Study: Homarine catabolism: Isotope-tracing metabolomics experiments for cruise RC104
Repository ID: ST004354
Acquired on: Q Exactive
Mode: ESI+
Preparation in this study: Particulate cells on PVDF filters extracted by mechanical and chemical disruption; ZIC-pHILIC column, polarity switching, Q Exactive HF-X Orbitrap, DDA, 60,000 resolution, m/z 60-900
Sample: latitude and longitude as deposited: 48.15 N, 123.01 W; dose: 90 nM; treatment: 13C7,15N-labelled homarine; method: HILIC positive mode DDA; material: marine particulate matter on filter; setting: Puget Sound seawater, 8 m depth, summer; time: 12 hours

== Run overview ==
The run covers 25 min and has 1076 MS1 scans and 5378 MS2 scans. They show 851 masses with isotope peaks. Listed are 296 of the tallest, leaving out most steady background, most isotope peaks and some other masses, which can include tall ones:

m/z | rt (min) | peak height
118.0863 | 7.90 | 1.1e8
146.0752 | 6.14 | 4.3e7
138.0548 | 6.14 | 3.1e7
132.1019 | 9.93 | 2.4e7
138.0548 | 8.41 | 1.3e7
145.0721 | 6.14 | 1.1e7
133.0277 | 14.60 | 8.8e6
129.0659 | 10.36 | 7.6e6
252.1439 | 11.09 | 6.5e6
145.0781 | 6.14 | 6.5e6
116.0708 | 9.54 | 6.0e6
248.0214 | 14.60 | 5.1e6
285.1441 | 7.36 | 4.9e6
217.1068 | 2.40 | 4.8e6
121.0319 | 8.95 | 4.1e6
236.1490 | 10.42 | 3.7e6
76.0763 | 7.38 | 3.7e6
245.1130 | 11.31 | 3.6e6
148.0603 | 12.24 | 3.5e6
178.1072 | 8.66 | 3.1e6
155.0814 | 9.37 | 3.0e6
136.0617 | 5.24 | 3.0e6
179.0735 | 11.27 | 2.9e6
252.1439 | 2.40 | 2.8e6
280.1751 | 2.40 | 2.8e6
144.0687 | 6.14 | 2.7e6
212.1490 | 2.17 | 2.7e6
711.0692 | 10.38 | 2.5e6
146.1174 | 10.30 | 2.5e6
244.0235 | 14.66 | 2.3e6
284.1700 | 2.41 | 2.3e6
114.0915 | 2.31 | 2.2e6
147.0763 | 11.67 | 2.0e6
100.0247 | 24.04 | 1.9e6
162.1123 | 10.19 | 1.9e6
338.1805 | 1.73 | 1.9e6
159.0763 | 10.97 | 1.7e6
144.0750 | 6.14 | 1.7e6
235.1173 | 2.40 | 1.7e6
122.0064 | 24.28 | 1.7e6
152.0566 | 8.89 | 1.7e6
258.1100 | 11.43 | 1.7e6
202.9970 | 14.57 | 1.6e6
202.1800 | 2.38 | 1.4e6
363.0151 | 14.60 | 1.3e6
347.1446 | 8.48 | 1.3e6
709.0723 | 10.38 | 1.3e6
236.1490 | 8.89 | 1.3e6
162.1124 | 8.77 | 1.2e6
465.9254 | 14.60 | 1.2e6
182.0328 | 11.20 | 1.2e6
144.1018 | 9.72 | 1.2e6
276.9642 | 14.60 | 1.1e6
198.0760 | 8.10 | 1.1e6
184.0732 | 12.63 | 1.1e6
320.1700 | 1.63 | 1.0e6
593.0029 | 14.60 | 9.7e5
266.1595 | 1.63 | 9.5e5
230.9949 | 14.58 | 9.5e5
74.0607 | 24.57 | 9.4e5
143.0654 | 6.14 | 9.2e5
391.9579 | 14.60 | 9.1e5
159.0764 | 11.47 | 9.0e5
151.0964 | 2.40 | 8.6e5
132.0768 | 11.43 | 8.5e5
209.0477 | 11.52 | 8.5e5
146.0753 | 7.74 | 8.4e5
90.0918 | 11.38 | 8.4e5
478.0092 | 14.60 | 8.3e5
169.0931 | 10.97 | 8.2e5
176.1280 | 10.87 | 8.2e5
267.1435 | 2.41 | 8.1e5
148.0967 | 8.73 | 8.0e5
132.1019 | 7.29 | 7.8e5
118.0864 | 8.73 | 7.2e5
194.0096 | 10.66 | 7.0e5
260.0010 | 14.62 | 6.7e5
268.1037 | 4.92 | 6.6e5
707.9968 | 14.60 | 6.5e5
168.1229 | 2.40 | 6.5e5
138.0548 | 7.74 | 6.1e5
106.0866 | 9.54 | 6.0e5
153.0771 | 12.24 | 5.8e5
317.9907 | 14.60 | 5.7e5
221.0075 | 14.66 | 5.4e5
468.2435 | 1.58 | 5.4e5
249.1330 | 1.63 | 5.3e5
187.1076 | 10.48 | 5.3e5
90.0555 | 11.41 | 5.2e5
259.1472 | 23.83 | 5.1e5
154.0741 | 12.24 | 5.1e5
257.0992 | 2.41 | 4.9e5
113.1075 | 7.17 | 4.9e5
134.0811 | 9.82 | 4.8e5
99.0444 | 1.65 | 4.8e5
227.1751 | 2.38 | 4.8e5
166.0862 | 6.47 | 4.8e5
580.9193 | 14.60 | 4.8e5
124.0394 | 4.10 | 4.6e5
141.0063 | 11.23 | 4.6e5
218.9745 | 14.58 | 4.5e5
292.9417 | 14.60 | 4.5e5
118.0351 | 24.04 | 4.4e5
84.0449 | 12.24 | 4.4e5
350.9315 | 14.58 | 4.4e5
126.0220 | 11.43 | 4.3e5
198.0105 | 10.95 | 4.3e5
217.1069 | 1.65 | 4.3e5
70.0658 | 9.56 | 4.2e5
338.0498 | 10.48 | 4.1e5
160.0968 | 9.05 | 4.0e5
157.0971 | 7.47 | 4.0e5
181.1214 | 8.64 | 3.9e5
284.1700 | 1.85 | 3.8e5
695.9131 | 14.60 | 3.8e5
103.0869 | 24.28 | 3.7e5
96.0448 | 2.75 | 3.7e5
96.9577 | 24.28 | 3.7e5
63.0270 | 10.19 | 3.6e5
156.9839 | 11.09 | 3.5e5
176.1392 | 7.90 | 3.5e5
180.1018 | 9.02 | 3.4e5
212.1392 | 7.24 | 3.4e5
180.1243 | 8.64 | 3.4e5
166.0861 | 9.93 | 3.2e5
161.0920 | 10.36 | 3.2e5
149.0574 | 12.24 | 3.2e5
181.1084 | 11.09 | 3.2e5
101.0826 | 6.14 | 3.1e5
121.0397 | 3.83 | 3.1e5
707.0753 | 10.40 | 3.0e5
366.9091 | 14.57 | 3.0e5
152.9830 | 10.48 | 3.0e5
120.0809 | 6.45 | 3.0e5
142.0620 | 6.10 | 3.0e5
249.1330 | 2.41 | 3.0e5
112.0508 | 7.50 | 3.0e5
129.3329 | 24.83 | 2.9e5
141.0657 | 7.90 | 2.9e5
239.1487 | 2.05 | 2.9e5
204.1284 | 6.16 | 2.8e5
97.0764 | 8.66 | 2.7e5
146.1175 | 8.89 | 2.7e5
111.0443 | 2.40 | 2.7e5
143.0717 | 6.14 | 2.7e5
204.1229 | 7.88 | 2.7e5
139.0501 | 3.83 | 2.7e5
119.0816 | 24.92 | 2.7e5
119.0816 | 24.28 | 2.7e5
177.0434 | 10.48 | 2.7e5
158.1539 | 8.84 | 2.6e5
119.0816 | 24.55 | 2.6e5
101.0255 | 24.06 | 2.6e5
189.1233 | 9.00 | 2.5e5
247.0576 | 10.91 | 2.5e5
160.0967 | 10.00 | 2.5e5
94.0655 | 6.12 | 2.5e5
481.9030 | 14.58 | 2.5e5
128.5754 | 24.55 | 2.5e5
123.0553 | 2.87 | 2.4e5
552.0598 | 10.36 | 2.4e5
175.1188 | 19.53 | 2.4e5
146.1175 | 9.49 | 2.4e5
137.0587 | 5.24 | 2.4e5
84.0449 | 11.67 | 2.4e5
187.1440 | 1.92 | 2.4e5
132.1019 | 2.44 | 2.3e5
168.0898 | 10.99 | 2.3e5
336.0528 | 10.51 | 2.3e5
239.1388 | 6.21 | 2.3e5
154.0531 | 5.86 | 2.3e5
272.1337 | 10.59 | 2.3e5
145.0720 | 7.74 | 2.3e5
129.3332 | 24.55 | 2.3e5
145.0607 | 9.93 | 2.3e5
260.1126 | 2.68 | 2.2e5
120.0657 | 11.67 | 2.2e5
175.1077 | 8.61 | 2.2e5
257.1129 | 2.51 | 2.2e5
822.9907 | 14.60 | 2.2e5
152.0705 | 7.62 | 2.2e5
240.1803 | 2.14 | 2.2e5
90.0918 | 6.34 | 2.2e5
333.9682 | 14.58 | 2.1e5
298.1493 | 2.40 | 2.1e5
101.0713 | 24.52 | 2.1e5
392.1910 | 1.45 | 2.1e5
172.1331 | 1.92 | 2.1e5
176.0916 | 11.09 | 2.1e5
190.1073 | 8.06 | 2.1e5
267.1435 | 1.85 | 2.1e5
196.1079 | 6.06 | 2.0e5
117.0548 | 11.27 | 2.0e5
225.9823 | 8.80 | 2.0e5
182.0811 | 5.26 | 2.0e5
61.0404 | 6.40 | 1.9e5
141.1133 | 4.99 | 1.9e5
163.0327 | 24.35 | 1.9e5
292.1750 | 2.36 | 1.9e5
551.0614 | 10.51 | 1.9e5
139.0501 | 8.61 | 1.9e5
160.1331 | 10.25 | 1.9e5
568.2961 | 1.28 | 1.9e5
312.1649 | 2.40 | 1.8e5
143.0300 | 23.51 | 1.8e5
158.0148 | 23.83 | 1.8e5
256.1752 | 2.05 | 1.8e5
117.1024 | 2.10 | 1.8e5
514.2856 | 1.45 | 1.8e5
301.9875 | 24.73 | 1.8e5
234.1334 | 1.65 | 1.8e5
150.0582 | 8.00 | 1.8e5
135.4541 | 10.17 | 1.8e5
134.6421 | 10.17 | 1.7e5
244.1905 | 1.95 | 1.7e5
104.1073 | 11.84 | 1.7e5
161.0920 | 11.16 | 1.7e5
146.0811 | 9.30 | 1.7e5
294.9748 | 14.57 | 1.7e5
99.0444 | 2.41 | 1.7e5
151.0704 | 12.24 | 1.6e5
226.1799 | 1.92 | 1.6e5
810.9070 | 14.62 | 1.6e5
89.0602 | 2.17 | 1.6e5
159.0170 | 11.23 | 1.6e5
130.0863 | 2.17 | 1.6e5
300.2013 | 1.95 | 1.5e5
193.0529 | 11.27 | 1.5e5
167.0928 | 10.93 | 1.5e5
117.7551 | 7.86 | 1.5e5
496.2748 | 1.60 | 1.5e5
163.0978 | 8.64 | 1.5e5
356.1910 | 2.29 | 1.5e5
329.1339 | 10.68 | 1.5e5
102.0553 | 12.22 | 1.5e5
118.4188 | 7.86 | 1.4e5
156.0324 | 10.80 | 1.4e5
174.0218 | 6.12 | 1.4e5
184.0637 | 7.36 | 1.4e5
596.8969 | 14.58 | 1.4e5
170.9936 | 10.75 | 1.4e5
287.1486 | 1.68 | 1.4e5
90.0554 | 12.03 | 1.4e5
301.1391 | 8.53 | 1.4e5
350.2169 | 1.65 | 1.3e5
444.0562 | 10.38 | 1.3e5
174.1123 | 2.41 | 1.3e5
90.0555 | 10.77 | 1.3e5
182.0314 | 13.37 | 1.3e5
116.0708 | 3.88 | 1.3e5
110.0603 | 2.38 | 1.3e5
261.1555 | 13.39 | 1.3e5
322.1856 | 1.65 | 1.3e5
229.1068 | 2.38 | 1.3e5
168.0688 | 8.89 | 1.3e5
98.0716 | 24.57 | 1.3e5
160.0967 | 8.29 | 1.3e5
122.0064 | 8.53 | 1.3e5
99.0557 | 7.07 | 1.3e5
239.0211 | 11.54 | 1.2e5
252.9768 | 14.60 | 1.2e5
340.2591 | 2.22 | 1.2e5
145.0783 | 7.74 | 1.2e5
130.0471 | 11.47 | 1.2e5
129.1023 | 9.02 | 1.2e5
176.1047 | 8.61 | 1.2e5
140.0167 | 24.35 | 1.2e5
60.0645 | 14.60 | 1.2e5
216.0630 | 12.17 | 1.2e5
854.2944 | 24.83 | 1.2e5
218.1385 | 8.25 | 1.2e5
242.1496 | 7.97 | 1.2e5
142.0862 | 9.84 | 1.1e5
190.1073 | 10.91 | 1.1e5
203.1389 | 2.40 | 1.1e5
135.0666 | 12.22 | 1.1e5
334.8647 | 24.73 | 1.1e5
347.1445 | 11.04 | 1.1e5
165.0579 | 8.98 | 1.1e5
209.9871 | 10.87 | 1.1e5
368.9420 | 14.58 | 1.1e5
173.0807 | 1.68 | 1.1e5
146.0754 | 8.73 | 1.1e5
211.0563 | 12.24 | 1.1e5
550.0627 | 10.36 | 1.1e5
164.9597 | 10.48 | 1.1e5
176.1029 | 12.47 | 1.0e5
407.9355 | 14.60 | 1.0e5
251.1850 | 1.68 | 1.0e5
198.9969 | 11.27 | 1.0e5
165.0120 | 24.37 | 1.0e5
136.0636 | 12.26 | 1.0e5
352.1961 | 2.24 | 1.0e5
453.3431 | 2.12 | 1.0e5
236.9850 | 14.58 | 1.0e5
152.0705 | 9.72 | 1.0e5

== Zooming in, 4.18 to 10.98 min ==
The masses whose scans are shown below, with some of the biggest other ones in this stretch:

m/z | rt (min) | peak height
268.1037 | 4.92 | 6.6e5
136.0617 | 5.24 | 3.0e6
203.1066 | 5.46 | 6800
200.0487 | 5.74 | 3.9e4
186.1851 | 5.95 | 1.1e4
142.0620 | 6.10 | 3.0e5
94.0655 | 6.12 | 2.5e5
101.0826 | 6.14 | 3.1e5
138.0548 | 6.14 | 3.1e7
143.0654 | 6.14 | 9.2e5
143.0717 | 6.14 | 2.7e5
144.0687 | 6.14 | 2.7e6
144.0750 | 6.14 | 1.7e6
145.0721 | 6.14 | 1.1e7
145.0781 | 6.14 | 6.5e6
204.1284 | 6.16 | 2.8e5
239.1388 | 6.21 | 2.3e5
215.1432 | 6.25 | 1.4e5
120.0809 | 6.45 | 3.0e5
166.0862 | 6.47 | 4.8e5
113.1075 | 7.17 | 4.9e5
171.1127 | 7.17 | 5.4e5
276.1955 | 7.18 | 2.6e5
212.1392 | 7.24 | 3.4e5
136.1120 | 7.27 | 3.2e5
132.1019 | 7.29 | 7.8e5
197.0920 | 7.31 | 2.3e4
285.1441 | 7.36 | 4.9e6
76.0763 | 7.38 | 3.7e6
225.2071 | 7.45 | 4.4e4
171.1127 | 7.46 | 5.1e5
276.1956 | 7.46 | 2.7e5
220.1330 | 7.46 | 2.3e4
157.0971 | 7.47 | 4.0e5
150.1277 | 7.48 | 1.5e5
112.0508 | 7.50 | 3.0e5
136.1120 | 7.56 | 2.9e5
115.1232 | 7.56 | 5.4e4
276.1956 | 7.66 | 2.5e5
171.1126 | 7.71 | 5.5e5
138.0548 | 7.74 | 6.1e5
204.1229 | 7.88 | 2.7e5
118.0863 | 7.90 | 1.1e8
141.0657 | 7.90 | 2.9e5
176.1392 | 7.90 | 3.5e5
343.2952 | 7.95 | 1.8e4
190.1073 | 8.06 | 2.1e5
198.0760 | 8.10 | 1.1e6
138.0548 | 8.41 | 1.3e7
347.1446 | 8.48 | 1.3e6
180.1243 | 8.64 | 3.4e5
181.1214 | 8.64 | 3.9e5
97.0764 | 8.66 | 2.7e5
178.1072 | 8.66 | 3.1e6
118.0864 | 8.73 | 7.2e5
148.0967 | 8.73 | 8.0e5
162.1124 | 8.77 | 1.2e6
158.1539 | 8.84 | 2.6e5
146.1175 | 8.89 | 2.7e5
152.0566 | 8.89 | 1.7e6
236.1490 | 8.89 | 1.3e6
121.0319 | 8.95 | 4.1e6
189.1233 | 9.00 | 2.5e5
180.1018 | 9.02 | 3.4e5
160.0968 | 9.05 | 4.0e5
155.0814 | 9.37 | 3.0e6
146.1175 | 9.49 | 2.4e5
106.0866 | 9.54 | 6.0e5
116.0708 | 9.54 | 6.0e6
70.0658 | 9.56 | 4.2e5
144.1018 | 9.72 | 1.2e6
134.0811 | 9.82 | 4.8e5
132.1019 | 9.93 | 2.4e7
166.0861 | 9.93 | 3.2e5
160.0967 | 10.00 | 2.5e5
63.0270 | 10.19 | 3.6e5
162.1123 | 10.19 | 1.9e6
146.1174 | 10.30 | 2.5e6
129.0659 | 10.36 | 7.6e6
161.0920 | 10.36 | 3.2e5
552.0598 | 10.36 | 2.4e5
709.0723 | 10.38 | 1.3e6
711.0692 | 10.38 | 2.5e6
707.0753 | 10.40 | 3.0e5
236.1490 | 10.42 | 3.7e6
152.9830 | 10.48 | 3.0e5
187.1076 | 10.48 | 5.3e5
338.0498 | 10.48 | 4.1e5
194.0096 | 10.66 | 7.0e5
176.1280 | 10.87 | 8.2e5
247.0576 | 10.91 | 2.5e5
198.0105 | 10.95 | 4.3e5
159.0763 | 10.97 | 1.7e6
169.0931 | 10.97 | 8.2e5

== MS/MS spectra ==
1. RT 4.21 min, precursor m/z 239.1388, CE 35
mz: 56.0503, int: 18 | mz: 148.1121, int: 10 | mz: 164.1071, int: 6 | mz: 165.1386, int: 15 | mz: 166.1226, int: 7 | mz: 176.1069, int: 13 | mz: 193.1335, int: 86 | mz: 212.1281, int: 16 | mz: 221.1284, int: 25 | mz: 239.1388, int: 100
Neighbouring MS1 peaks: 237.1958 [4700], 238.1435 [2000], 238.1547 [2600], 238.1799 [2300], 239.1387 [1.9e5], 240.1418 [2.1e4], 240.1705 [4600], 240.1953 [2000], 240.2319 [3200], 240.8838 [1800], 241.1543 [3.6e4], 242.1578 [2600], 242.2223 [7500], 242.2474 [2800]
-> The ion is C12H19N2O3+. Likely class: Carboxylic acids and derivatives.
Peak assignments:
m/z 239.1388 C12H19N2O3+ (precursor)
m/z 221.1284 C12H17N2O2+
m/z 212.1281 C11H18NO3+
m/z 193.1335 C11H17N2O+
m/z 176.1069 C11H14NO+
m/z 166.1226 C10H16NO+
m/z 165.1386 C10H17N2+
m/z 164.1071 C10H14NO+
m/z 148.1121 C10H14N+
m/z 56.0503 C3H6N+

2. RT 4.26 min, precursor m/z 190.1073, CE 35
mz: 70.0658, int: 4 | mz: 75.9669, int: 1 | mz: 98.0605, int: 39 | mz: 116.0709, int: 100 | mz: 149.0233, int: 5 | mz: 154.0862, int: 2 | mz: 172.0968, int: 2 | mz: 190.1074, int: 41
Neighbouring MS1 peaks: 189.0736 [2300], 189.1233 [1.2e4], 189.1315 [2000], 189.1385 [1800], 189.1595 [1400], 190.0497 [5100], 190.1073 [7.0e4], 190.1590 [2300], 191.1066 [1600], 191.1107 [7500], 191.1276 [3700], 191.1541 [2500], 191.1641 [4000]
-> The ion is C8H16NO4+. Likely class: Carboxylic acids and derivatives.
Peak assignments:
m/z 190.1074 C8H16NO4+ (precursor)
m/z 116.0709 C5H10NO2+
m/z 98.0605 C5H8NO+

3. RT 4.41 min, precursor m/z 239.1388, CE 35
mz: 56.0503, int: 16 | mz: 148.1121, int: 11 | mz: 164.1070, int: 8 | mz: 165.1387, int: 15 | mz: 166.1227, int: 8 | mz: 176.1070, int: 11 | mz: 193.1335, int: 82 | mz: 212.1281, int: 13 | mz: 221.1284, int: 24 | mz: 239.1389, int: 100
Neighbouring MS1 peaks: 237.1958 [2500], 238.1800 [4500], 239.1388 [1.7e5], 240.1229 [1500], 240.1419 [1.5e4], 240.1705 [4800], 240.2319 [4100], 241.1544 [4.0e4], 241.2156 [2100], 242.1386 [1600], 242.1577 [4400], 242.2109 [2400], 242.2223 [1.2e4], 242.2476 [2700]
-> The ion is C12H19N2O3+. Likely class: Carboxylic acids and derivatives.
Peak assignments:
m/z 239.1389 C12H19N2O3+ (precursor)
m/z 221.1284 C12H17N2O2+
m/z 212.1281 C11H18NO3+
m/z 193.1335 C11H17N2O+
m/z 176.1070 C11H14NO+
m/z 166.1227 C10H16NO+
m/z 165.1387 C10H17N2+
m/z 164.1070 C10H14NO+
m/z 148.1121 C10H14N+
m/z 56.0503 C3H6N+

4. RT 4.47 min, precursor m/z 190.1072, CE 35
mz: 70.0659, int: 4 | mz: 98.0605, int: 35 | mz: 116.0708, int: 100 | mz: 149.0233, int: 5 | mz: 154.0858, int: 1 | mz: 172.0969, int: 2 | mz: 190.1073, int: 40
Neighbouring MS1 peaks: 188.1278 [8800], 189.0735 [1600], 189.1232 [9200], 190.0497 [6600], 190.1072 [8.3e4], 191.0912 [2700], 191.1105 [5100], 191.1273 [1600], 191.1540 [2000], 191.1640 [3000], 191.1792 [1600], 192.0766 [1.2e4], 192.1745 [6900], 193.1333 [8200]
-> The ion is C8H16NO4+. Likely class: Carboxylic acids and derivatives.
Peak assignments:
m/z 190.1073 C8H16NO4+ (precursor)
m/z 116.0708 C5H10NO2+
m/z 98.0605 C5H8NO+

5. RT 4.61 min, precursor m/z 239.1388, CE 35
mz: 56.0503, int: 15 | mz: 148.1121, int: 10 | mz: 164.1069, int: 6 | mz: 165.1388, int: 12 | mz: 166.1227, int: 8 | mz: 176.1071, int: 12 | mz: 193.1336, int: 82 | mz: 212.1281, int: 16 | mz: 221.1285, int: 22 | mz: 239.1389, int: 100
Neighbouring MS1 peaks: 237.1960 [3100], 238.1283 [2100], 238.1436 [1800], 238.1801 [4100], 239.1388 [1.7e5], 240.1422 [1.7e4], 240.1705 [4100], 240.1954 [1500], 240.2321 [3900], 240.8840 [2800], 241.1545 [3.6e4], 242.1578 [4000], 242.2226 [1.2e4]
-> The ion is C12H19N2O3+. Likely class: Carboxylic acids and derivatives.
Peak assignments:
m/z 239.1389 C12H19N2O3+ (precursor)
m/z 221.1285 C12H17N2O2+
m/z 212.1281 C11H18NO3+
m/z 193.1336 C11H17N2O+
m/z 176.1071 C11H14NO+
m/z 166.1227 C10H16NO+
m/z 165.1388 C10H17N2+
m/z 164.1069 C10H14NO+
m/z 148.1121 C10H14N+
m/z 56.0503 C3H6N+

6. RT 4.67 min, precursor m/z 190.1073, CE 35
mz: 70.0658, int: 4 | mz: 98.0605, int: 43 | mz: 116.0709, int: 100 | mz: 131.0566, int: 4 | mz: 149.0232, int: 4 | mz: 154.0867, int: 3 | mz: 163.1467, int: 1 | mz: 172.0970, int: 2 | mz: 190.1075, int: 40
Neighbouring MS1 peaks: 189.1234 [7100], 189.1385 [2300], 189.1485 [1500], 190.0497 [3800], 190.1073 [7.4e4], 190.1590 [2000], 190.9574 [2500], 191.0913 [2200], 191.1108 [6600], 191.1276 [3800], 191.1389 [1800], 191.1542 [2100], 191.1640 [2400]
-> The ion is C8H16NO4+. Likely class: Carboxylic acids and derivatives.
Peak assignments:
m/z 190.1075 C8H16NO4+ (precursor)
m/z 116.0709 C5H10NO2+
m/z 98.0605 C5H8NO+
m/z 70.0658 C4H8N+

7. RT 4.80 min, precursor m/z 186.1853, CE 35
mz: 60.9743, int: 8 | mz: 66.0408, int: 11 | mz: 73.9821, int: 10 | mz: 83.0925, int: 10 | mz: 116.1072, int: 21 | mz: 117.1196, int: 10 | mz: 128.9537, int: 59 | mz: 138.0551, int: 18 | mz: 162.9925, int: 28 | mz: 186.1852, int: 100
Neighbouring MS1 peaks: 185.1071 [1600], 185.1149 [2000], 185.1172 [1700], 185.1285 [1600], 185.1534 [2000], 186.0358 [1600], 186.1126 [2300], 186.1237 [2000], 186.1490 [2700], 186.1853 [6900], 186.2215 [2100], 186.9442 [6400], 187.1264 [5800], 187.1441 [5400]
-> Small ions: 116.1072 C6H14NO+. The spectrum may be mixed.

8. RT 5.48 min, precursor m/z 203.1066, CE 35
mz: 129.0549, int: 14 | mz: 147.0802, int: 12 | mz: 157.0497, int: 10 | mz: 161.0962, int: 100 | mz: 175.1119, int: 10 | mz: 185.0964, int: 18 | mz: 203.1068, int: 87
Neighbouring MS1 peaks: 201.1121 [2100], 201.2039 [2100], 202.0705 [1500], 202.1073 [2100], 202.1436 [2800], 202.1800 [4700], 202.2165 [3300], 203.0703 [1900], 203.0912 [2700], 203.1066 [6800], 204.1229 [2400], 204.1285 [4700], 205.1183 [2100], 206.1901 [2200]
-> The ion is C13H15O2+.
Peak assignments:
m/z 203.1068 C13H15O2+ (precursor)
m/z 185.0964 C13H13O+
m/z 175.1119 C12H15O+
m/z 161.0962 C11H13O+
m/z 147.0802 C10H11O+

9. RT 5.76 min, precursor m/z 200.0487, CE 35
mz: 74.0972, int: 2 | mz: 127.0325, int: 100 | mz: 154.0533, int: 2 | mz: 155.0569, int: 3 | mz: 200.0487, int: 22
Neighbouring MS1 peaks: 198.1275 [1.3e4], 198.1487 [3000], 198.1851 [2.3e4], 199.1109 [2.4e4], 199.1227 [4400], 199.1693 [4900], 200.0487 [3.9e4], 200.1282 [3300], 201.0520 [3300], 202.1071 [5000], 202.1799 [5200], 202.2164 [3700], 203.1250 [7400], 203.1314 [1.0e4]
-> The ion is C7H10N3O2S+. This scan alone may not settle the call.
Peak assignments:
m/z 200.0487 C7H10N3O2S+ (precursor)
m/z 127.0325 C5H7N2S+

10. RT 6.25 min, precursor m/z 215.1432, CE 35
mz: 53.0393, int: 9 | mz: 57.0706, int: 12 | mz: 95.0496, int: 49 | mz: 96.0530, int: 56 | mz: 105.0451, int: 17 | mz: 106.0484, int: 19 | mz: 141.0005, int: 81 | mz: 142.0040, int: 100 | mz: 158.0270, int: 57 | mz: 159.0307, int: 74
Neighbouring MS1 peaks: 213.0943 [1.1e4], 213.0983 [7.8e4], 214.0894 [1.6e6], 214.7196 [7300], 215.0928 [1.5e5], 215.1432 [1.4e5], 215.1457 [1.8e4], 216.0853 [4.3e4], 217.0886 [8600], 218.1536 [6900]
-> Small ions: 95.0496 C6H7O+. The spectrum may be mixed.

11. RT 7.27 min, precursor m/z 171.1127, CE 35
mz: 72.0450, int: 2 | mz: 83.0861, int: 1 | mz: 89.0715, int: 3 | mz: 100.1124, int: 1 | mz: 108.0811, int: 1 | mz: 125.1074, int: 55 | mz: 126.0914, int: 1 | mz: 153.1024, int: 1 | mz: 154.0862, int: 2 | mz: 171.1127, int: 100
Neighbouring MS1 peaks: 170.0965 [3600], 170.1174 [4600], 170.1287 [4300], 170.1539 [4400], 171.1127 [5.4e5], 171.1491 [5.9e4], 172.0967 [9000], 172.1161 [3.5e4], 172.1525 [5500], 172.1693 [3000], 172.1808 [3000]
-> Ion C8H15N2O2+, likely [M+H]+ of C8H14N2O2; structure open.
Peak assignments:
m/z 171.1127 C8H15N2O2+ (precursor)
m/z 154.0862 C8H12NO2+
m/z 125.1074 C7H13N2+
m/z 89.0715 C3H9N2O+

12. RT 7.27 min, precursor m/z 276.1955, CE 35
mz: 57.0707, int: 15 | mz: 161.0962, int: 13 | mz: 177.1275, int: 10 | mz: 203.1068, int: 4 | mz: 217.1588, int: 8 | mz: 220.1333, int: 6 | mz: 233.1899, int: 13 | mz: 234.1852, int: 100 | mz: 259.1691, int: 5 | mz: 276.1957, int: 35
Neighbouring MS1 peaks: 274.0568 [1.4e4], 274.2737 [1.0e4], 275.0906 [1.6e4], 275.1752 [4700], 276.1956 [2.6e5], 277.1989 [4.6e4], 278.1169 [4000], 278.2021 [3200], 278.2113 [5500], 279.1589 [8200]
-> The ion is C17H26NO2+.
Peak assignments:
m/z 276.1957 C17H26NO2+ (precursor)
m/z 259.1691 C17H23O2+
m/z 234.1852 C15H24NO+
m/z 233.1899 C16H25O+
m/z 220.1333 C13H18NO2+
m/z 217.1588 C15H21O+
m/z 177.1275 C12H17O+
m/z 161.0962 C11H13O+
m/z 57.0707 C4H9+
Possible structures for C17H25NO2 [M+H]+ (probability):
CC(C)(C)c1cc(C2CC(=O)N2)cc(C(C)(C)C)c1O (in silico) 0.10
3-(3,5-ditert-butyl-2-hydroxyphenyl)prop-2-enamide, CC(C)(C)c1cc(C=CC(N)=O)c(O)c(C(C)(C)C)c1 0.03
none of these 0.87

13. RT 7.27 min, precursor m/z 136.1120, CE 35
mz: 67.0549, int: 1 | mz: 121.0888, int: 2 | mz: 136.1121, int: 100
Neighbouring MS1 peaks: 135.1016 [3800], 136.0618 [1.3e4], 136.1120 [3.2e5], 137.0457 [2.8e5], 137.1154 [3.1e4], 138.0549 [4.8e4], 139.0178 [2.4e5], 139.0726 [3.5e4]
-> The ion is C9H14N+.
Peak assignments:
m/z 136.1121 C9H14N+ (precursor)
m/z 121.0888 C8H11N+•
m/z 67.0549 C5H7+

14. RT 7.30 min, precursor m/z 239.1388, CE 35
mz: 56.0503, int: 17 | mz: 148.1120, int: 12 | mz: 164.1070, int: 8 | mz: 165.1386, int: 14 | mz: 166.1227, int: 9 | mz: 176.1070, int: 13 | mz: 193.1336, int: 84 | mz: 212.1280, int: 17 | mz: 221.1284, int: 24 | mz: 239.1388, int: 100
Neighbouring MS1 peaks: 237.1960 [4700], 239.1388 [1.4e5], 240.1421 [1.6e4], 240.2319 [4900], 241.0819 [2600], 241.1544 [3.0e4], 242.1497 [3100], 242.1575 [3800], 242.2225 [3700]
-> The ion is C12H19N2O3+. Likely class: Carboxylic acids and derivatives.
Peak assignments:
m/z 239.1388 C12H19N2O3+ (precursor)
m/z 221.1284 C12H17N2O2+
m/z 212.1280 C11H18NO3+
m/z 193.1336 C11H17N2O+
m/z 176.1070 C11H14NO+
m/z 166.1227 C10H16NO+
m/z 165.1386 C10H17N2+
m/z 164.1070 C10H14NO+
m/z 148.1120 C10H14N+
m/z 56.0503 C3H6N+
Possible structures for C12H18N2O3 [M+H]+ (probability):
O=C(O)C1C2CNCC(C2)C2CCCC(=O)N21 0.04
2-amino-6-(2-formyl-5-methylpyrrol-1-yl)hexanoic acid, Cc1ccc(C=O)n1CCCCC(N)C(=O)O (in silico) 0.04
O=C(O)C1CC2(CN1)CC1(CCCC1)NC2=O 0.03
none of these 0.89

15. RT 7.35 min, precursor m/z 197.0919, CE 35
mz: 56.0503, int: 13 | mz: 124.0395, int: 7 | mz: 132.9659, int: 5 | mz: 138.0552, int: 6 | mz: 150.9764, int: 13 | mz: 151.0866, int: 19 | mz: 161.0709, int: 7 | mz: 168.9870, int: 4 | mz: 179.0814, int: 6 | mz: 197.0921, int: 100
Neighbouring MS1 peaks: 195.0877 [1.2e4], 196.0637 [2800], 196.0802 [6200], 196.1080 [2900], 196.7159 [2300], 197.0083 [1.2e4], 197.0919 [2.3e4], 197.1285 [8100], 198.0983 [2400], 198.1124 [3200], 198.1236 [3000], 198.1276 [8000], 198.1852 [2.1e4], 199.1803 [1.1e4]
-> The ion is C9H13N2O3+. May be an in-source fragment.
Peak assignments:
m/z 197.0921 C9H13N2O3+ (precursor)
m/z 179.0814 C9H11N2O2+
m/z 161.0709 C9H9N2O+
m/z 151.0866 C8H11N2O+
m/z 138.0552 C7H8NO2+
m/z 124.0395 C6H6NO2+
m/z 56.0503 C3H6N+

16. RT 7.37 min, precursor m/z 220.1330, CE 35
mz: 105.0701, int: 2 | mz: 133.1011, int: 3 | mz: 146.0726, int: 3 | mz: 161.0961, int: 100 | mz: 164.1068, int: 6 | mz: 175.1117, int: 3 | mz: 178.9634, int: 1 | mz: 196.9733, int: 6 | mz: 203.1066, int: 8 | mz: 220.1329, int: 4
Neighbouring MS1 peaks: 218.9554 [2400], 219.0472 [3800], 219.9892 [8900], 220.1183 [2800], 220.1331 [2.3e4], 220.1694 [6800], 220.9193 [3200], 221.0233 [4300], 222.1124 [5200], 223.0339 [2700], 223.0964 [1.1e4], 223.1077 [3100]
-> The ion is C13H18NO2+.
Peak assignments:
m/z 220.1329 C13H18NO2+ (precursor)
m/z 203.1066 C13H15O2+
m/z 164.1068 C10H14NO+
m/z 161.0961 C11H13O+

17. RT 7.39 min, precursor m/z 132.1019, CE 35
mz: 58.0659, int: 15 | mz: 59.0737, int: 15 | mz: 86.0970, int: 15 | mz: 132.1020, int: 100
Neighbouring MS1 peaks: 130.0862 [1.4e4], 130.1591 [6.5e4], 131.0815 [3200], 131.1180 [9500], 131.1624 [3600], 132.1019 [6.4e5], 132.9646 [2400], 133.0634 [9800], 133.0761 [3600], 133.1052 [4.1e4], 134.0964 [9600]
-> The ion is C6H14NO2+.
Peak assignments:
m/z 132.1020 C6H14NO2+ (precursor)
m/z 86.0970 C5H12N+
m/z 58.0659 C3H8N+
Possible structures for C6H13NO2 [M+H]+ (probability):
Alanine betaine, CC(C(=O)[O-])[N+](C)(C)C 0.27
none of these 0.73

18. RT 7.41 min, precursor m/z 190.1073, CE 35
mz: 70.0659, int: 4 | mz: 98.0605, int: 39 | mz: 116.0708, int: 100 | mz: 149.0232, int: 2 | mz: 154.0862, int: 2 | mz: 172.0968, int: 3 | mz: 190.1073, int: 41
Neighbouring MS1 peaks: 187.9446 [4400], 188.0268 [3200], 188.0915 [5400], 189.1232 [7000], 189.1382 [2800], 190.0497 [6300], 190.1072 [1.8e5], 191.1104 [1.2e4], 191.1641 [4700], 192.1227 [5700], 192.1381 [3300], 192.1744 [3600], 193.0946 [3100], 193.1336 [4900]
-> The ion is C8H16NO4+. Likely class: Carboxylic acids and derivatives.
Peak assignments:
m/z 190.1073 C8H16NO4+ (precursor)
m/z 116.0708 C5H10NO2+
m/z 98.0605 C5H8NO+
m/z 70.0659 C4H8N+

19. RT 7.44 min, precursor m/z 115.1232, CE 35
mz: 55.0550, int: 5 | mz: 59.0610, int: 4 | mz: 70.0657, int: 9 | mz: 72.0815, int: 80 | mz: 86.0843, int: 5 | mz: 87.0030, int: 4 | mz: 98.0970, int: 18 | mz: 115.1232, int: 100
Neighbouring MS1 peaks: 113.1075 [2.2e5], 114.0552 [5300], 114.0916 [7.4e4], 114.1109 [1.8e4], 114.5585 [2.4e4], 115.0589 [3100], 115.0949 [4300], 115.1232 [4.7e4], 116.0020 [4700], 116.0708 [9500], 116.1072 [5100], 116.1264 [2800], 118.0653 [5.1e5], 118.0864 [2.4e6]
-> The ion is C6H15N2+.
Peak assignments:
m/z 115.1232 C6H15N2+ (precursor)
m/z 98.0970 C6H12N+
m/z 72.0815 C4H10N+
m/z 70.0657 C4H8N+
m/z 59.0610 C2H7N2+
m/z 55.0550 C4H7+

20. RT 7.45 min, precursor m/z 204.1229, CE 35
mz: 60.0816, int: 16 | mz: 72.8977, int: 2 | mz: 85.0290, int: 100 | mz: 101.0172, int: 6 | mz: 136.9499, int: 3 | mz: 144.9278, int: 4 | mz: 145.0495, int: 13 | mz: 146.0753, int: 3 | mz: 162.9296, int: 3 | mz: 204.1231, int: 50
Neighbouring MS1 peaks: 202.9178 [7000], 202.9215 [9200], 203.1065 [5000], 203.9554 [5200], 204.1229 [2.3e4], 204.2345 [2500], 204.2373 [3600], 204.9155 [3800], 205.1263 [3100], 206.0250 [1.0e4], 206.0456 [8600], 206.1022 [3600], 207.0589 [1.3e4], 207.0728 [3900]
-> The ion is C9H18NO4+. Likely class: Carboxylic acids and derivatives.
Peak assignments:
m/z 204.1231 C9H18NO4+ (precursor)
m/z 145.0495 C6H9O4+
m/z 85.0290 C4H5O2+
m/z 60.0816 C3H10N+

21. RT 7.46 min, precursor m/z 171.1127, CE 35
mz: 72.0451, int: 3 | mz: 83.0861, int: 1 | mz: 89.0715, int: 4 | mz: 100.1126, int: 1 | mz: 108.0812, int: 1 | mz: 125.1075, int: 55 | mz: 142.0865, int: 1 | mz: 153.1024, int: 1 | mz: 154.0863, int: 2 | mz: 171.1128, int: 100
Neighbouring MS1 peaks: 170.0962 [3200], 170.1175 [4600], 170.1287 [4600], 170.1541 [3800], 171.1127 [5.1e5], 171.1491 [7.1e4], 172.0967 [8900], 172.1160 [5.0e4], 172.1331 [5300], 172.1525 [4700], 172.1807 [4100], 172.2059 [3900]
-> Ion C8H15N2O2+, likely [M+H]+ of C8H14N2O2; structure open.
Peak assignments:
m/z 171.1128 C8H15N2O2+ (precursor)
m/z 125.1075 C7H13N2+
m/z 89.0715 C3H9N2O+
m/z 72.0451 C3H6NO+

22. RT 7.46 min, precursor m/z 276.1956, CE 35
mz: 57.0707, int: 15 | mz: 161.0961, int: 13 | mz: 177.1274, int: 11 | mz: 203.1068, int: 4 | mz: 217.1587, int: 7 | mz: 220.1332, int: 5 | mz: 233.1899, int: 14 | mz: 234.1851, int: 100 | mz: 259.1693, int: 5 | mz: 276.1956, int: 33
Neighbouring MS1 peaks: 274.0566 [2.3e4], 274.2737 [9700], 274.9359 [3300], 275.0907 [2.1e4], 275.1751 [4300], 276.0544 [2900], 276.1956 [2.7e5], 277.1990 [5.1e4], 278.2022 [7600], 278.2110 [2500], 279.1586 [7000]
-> The ion is C17H26NO2+.
Peak assignments:
m/z 276.1956 C17H26NO2+ (precursor)
m/z 259.1693 C17H23O2+
m/z 234.1851 C15H24NO+
m/z 233.1899 C16H25O+
m/z 220.1332 C13H18NO2+
m/z 217.1587 C15H21O+
m/z 203.1068 C13H15O2+
m/z 177.1274 C12H17O+
m/z 161.0961 C11H13O+
m/z 57.0707 C4H9+
Possible structures for C17H25NO2 [M+H]+ (probability):
CC(C)(C)c1cc(C2CC(=O)N2)cc(C(C)(C)C)c1O (in silico) 0.10
3-(3,5-ditert-butyl-2-hydroxyphenyl)prop-2-enamide, CC(C)(C)c1cc(C=CC(N)=O)c(O)c(C(C)(C)C)c1 0.03
none of these 0.87

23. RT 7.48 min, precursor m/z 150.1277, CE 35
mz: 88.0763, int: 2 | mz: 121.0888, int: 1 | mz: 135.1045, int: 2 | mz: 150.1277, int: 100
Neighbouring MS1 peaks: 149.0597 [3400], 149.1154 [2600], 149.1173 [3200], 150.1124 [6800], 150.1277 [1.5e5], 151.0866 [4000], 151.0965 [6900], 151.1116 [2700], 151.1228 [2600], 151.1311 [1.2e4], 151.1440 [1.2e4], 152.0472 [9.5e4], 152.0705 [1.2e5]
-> The ion is C10H16N+.
Peak assignments:
m/z 150.1277 C10H16N+ (precursor)
m/z 135.1045 C9H13N+•
m/z 121.0888 C8H11N+•

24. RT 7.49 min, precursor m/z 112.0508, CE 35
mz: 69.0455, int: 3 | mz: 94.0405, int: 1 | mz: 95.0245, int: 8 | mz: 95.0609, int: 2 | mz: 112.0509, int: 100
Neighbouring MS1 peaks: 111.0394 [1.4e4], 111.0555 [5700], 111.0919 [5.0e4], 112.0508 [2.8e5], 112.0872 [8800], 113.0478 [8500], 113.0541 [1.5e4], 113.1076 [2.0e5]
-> Ion C4H6N3O+, likely [M+H]+ of C4H5N3O; structure open. Likely class: Diazines.
Peak assignments:
m/z 112.0509 C4H6N3O+ (precursor)
m/z 95.0245 C4H3N2O+
m/z 94.0405 C4H4N3+
m/z 69.0455 C3H5N2+
Possible structures for C4H5N3O [M+H]+ (probability):
Cytosine, N=c1ccnc(O)[nH]1 0.18
none of these 0.82

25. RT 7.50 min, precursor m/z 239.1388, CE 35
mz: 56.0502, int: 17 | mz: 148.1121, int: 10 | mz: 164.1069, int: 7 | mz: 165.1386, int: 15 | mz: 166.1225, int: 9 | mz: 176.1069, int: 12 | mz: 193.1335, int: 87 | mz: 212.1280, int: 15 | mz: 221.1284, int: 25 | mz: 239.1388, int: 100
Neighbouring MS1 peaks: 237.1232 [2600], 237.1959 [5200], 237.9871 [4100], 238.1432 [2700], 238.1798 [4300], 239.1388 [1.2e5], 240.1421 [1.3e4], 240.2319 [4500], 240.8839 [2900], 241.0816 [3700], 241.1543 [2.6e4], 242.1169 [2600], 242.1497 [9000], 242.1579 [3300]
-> The ion is C12H19N2O3+. Likely class: Carboxylic acids and derivatives.
Peak assignments:
m/z 239.1388 C12H19N2O3+ (precursor)
m/z 221.1284 C12H17N2O2+
m/z 212.1280 C11H18NO3+
m/z 193.1335 C11H17N2O+
m/z 176.1069 C11H14NO+
m/z 166.1225 C10H16NO+
m/z 165.1386 C10H17N2+
m/z 164.1069 C10H14NO+
m/z 148.1121 C10H14N+
m/z 56.0502 C3H6N+
Possible structures for C12H18N2O3 [M+H]+ (probability):
O=C(O)C1C2CNCC(C2)C2CCCC(=O)N21 0.04
2-amino-6-(2-formyl-5-methylpyrrol-1-yl)hexanoic acid, Cc1ccc(C=O)n1CCCCC(N)C(=O)O (in silico) 0.04
O=C(O)C1CC2(CN1)CC1(CCCC1)NC2=O 0.03
none of these 0.89

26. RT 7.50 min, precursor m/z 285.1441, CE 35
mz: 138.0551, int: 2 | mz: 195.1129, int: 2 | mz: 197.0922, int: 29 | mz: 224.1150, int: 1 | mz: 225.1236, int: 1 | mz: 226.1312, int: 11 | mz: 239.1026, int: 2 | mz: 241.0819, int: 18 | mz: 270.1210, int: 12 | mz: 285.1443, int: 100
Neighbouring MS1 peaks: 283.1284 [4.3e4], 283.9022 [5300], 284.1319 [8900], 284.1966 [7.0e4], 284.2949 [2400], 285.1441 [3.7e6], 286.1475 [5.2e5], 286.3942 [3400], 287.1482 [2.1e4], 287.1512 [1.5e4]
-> Putatively Palythene (C13H20N2O5, [M+H]+): CC=CNC1=C(OC)C(=NCC(=O)O)CC(O)(CO)C1 The spectrum does not separate it from CCC=NC1=C(OC)C(=NCC(=O)O)CC(O)(CO)C1. Belongs to Organic acids and derivatives > Carboxylic acids and derivatives.
Peak assignments:
m/z 285.1443 C13H21N2O5+ (precursor)
m/z 270.1210 C12H18N2O5+•
m/z 241.0819 C10H13N2O5+
m/z 239.1026 C11H15N2O4+
m/z 226.1312 C11H18N2O3+•
m/z 197.0922 C9H13N2O3+
m/z 195.1129 C10H15N2O2+
m/z 138.0551 C7H8NO2+

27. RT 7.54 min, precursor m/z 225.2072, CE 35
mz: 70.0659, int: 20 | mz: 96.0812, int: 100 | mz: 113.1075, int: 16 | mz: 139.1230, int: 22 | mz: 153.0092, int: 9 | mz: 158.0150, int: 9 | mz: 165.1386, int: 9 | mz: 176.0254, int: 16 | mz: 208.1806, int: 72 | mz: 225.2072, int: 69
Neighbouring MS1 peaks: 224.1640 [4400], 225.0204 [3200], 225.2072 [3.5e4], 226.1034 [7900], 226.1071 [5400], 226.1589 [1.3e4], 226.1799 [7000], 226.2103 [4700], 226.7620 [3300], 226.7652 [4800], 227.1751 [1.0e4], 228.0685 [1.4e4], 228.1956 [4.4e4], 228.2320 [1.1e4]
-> Ion C12H25N4+, likely [M+H]+ of C12H24N4; structure open.
Peak assignments:
m/z 225.2072 C12H25N4+ (precursor)
m/z 208.1806 C12H22N3+
m/z 165.1386 C10H17N2+
m/z 139.1230 C8H15N2+
m/z 113.1075 C6H13N2+
m/z 96.0812 C6H10N+
m/z 70.0659 C4H8N+
Possible structures for C12H24N4 [M+H]+ (probability):
CC1CC2NC(C)NC3NC(C)CC(N1)C23 0.14
5,12-dimethyl-1,4,8,11-tetrazacyclotetradeca-4,11-diene, CC1=NCCNCCC(C)=NCCNCC1 0.10
CC1CC2NC(C)CC3NC(C)CC(N1)N32 0.04
none of these 0.72

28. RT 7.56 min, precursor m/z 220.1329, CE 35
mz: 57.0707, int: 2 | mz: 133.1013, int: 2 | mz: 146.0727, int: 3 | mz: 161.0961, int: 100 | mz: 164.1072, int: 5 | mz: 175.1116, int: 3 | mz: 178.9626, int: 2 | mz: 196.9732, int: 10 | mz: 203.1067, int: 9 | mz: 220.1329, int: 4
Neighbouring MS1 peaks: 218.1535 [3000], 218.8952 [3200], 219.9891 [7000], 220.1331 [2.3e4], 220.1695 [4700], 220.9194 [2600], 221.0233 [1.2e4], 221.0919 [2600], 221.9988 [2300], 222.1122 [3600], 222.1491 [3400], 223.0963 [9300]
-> The ion is C13H18NO2+.
Peak assignments:
m/z 220.1329 C13H18NO2+ (precursor)
m/z 203.1067 C13H15O2+
m/z 164.1072 C10H14NO+
m/z 161.0961 C11H13O+

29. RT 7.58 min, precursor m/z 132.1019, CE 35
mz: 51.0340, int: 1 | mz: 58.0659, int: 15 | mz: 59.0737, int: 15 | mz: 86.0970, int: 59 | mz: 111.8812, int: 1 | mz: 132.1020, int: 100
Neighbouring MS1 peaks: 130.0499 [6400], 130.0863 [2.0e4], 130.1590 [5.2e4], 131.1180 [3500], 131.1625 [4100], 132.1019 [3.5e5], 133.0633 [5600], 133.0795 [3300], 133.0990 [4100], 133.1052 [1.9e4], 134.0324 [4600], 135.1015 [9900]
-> Ion C6H14NO2+, likely [M+H]+ of C6H13NO2; structure open.
Peak assignments:
m/z 132.1020 C6H14NO2+ (precursor)
m/z 86.0970 C5H12N+
m/z 58.0659 C3H8N+
Possible structures for C6H13NO2 [M+H]+ (probability):
Alanine betaine, CC(C(=O)[O-])[N+](C)(C)C 0.25
Leucine, CC(C)CC(N)C(=O)O 0.06
Isoleucine, CCC(C)C(N)C(=O)O 0.06
none of these 0.63

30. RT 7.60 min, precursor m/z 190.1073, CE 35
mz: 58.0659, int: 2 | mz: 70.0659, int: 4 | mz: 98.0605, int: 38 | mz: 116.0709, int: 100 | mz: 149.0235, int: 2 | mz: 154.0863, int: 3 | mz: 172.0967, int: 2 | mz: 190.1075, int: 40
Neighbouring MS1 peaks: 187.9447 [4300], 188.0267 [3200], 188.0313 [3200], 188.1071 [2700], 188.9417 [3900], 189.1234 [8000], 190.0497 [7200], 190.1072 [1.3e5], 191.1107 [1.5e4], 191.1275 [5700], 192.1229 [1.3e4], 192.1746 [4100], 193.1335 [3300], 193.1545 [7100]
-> The ion is C8H16NO4+.
Peak assignments:
m/z 190.1075 C8H16NO4+ (precursor)
m/z 116.0709 C5H10NO2+
m/z 98.0605 C5H8NO+

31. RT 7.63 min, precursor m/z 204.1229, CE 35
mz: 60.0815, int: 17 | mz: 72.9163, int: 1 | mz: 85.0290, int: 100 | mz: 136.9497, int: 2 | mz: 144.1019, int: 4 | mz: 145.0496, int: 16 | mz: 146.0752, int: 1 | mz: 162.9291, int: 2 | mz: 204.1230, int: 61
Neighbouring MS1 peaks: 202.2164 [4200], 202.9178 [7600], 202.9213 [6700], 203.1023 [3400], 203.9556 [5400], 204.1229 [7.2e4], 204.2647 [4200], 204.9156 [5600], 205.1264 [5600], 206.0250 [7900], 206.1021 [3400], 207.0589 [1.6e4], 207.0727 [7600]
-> The ion is C9H18NO4+. Likely class: Carboxylic acids and derivatives.
Peak assignments:
m/z 204.1230 C9H18NO4+ (precursor)
m/z 145.0496 C6H9O4+
m/z 144.1019 C7H14NO2+
m/z 85.0290 C4H5O2+
m/z 60.0815 C3H10N+

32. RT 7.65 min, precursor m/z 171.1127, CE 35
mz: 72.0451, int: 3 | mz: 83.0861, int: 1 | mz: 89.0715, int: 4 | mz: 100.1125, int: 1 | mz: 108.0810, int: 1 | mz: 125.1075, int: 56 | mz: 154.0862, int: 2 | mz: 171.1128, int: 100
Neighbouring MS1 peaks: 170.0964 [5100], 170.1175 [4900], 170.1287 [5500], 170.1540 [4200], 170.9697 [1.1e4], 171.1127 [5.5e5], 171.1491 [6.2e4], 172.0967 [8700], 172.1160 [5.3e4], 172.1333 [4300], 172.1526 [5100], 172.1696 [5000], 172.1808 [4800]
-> Ion C8H15N2O2+, likely [M+H]+ of C8H14N2O2; structure open. Likely class: Carboxylic acids and derivatives.
Peak assignments:
m/z 171.1128 C8H15N2O2+ (precursor)
m/z 125.1075 C7H13N2+
m/z 89.0715 C3H9N2O+
m/z 72.0451 C3H6NO+

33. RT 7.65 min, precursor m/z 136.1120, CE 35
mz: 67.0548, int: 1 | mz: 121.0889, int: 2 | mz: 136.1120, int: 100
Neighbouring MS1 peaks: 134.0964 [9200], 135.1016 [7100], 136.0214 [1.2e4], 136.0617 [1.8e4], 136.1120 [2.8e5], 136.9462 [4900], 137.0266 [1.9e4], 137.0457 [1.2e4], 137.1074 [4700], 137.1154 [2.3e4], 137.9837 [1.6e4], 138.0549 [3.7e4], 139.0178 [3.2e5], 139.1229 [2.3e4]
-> The ion is C9H14N+.
Peak assignments:
m/z 136.1120 C9H14N+ (precursor)
m/z 121.0889 C8H11N+•
m/z 67.0548 C5H7+

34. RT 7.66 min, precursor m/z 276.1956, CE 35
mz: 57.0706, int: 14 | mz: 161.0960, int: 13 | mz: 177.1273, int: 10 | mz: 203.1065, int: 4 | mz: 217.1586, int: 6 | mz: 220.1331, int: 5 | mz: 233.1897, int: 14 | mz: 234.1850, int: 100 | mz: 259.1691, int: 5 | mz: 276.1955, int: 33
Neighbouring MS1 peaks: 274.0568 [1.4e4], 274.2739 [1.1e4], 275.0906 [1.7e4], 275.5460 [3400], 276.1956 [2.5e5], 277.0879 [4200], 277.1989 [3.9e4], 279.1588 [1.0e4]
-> The ion is C17H26NO2+.
Peak assignments:
m/z 276.1955 C17H26NO2+ (precursor)
m/z 259.1691 C17H23O2+
m/z 234.1850 C15H24NO+
m/z 233.1897 C16H25O+
m/z 220.1331 C13H18NO2+
m/z 217.1586 C15H21O+
m/z 177.1273 C12H17O+
m/z 161.0960 C11H13O+
m/z 57.0706 C4H9+
Possible structures for C17H25NO2 [M+H]+ (probability):
CC(C)(C)c1cc(C2CC(=O)N2)cc(C(C)(C)C)c1O (in silico) 0.10
3-(3,5-ditert-butyl-2-hydroxyphenyl)prop-2-enamide, CC(C)(C)c1cc(C=CC(N)=O)c(O)c(C(C)(C)C)c1 0.03
none of these 0.87

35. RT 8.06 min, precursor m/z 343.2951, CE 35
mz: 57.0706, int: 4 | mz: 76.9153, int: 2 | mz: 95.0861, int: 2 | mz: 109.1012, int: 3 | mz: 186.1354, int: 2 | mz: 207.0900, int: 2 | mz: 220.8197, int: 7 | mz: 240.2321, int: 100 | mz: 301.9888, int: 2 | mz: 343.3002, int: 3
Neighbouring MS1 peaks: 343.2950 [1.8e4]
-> The ion is C19H39N2O3+. Likely class: Carboxylic acids and derivatives. This scan alone may not settle the call.
Peak assignments:
m/z 343.3002 C19H39N2O3+ (precursor)
m/z 240.2321 C15H30NO+

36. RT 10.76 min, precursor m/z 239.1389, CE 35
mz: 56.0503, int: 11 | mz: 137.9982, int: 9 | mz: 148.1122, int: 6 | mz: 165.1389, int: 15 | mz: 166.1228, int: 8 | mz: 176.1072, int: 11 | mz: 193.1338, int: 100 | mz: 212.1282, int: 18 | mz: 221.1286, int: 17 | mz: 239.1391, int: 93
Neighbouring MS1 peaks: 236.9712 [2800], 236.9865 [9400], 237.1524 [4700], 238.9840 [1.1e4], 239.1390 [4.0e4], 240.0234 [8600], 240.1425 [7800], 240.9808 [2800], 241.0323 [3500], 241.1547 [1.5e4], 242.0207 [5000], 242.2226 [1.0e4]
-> The ion is C12H19N2O3+. Likely class: Carboxylic acids and derivatives.
Peak assignments:
m/z 239.1391 C12H19N2O3+ (precursor)
m/z 221.1286 C12H17N2O2+
m/z 212.1282 C11H18NO3+
m/z 193.1338 C11H17N2O+
m/z 176.1072 C11H14NO+
m/z 166.1228 C10H16NO+
m/z 165.1389 C10H17N2+
m/z 148.1122 C10H14N+
m/z 56.0503 C3H6N+
Possible structures for C12H18N2O3 [M+H]+ (probability):
O=C(O)C1C2CNCC(C2)C2CCCC(=O)N21 0.04
2-amino-6-(2-formyl-5-methylpyrrol-1-yl)hexanoic acid, Cc1ccc(C=O)n1CCCCC(N)C(=O)O (in silico) 0.04
O=C(O)C1CC2(CN1)CC1(CCCC1)NC2=O 0.03
none of these 0.89

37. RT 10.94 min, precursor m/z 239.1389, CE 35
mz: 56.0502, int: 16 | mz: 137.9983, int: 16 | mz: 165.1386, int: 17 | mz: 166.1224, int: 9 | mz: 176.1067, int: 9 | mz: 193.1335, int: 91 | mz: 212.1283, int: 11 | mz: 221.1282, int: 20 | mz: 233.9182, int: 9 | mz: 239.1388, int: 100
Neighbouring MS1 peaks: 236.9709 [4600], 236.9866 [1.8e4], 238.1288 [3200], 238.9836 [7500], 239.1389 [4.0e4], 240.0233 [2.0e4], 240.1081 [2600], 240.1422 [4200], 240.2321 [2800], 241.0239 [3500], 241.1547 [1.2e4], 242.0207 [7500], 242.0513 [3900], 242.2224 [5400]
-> The ion is C12H19N2O3+.
Peak assignments:
m/z 239.1388 C12H19N2O3+ (precursor)
m/z 221.1282 C12H17N2O2+
m/z 212.1283 C11H18NO3+
m/z 193.1335 C11H17N2O+
m/z 176.1067 C11H14NO+
m/z 166.1224 C10H16NO+
m/z 165.1386 C10H17N2+
m/z 56.0502 C3H6N+

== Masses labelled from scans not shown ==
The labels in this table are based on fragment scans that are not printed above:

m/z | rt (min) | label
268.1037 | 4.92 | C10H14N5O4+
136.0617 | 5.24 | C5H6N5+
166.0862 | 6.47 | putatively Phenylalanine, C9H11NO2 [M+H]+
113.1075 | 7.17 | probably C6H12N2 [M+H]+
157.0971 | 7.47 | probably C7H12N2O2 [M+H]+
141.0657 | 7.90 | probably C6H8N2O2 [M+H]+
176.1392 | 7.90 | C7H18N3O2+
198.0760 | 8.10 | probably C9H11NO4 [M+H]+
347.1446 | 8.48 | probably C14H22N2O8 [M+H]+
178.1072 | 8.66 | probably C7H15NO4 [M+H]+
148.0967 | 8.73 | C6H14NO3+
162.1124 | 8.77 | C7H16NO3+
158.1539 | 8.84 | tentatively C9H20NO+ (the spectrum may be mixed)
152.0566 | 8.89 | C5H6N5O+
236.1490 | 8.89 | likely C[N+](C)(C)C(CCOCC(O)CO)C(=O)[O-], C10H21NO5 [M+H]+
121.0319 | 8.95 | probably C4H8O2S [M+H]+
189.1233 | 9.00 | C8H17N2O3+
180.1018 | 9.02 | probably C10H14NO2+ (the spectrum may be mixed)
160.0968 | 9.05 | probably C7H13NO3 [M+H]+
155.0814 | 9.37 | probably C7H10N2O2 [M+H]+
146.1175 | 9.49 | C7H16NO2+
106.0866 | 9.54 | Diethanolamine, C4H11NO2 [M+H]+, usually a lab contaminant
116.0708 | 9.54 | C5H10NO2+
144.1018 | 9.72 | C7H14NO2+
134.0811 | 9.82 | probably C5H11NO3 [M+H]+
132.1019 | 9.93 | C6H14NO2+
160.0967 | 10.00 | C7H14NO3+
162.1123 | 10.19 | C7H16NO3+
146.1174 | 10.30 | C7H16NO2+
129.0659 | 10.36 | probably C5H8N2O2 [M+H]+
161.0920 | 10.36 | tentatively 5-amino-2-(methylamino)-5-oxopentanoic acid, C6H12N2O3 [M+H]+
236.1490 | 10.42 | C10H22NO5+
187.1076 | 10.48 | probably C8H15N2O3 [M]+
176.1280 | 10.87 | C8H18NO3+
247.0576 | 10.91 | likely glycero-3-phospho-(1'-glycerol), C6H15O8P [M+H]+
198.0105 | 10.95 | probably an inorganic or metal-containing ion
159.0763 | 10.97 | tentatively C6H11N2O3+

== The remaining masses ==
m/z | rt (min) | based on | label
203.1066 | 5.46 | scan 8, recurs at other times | C13H15O2+ (perhaps background, or a peak's tail)
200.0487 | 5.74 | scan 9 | probably C7H10N3O2S+
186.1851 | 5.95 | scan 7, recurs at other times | unknown (perhaps background, or a peak's tail)
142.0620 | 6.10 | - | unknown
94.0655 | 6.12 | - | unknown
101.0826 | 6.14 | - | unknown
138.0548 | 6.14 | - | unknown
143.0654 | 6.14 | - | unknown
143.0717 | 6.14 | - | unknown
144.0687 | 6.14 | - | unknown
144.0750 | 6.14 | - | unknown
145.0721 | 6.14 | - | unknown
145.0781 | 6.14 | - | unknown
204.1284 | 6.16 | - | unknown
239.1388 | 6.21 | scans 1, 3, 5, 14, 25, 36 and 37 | C12H19N2O3+
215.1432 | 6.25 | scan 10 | unknown
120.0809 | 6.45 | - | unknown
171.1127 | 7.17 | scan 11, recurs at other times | probably C8H14N2O2 [M+H]+ (perhaps background, or a peak's tail)
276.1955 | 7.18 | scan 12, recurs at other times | C17H26NO2+ (perhaps background, or a peak's tail)
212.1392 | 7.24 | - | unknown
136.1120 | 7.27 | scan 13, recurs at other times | C9H14N+ (perhaps background, or a peak's tail)
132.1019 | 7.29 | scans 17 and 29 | probably C6H13NO2 [M+H]+
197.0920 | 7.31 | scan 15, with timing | C9H13N2O3+, probably an in-source fragment of the molecule that gives 285.1441 (putatively Palythene or an isomer)
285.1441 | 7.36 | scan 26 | putatively Palythene or an isomer, C13H20N2O5 [M+H]+
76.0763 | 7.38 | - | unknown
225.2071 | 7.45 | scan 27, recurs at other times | probably C12H24N4 [M+H]+ (perhaps background, or a peak's tail)
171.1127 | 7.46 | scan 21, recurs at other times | probably C8H14N2O2 [M+H]+ (perhaps background, or a peak's tail)
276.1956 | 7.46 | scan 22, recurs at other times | C17H26NO2+ (perhaps background, or a peak's tail)
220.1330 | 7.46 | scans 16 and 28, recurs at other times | C13H18NO2+ (perhaps background, or a peak's tail)
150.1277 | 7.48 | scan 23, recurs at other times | C10H16N+ (perhaps background, or a peak's tail)
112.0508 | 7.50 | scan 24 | probably C4H5N3O [M+H]+
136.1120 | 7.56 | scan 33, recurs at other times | C9H14N+ (perhaps background, or a peak's tail)
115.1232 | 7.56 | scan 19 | C6H15N2+
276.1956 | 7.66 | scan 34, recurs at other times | C17H26NO2+ (perhaps background, or a peak's tail)
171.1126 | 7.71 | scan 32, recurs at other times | probably C8H14N2O2 [M+H]+ (perhaps background, or a peak's tail)
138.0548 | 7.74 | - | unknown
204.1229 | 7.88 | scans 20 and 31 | C9H18NO4+
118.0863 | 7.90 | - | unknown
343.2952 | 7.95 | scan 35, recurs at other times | probably C19H39N2O3+ (perhaps background, or a peak's tail)
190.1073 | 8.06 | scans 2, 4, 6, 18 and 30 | C8H16NO4+
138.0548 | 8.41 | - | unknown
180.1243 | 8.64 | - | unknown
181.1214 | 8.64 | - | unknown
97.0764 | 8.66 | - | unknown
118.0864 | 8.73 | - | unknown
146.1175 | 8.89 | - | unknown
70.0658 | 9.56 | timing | probably [M+H-2H2O]+ of the molecule that gives 106.0866 (Diethanolamine), usually a lab contaminant
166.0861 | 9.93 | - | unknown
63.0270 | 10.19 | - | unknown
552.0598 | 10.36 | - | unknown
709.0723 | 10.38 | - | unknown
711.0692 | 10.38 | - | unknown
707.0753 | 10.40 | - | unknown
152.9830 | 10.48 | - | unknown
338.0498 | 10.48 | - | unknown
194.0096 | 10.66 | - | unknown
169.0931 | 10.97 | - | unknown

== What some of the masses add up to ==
- At 7.36 min, 2 masses probably come from one molecule, putatively Palythene or an isomer (C13H20N2O5): 285.1441 [M+H]+ and 197.0920 fragment.
- At 9.54 min, 2 masses probably come from one molecule, Diethanolamine (C4H11NO2), usually a lab contaminant: 106.0866 [M+H]+ and 70.0658 [M+H-2H2O]+.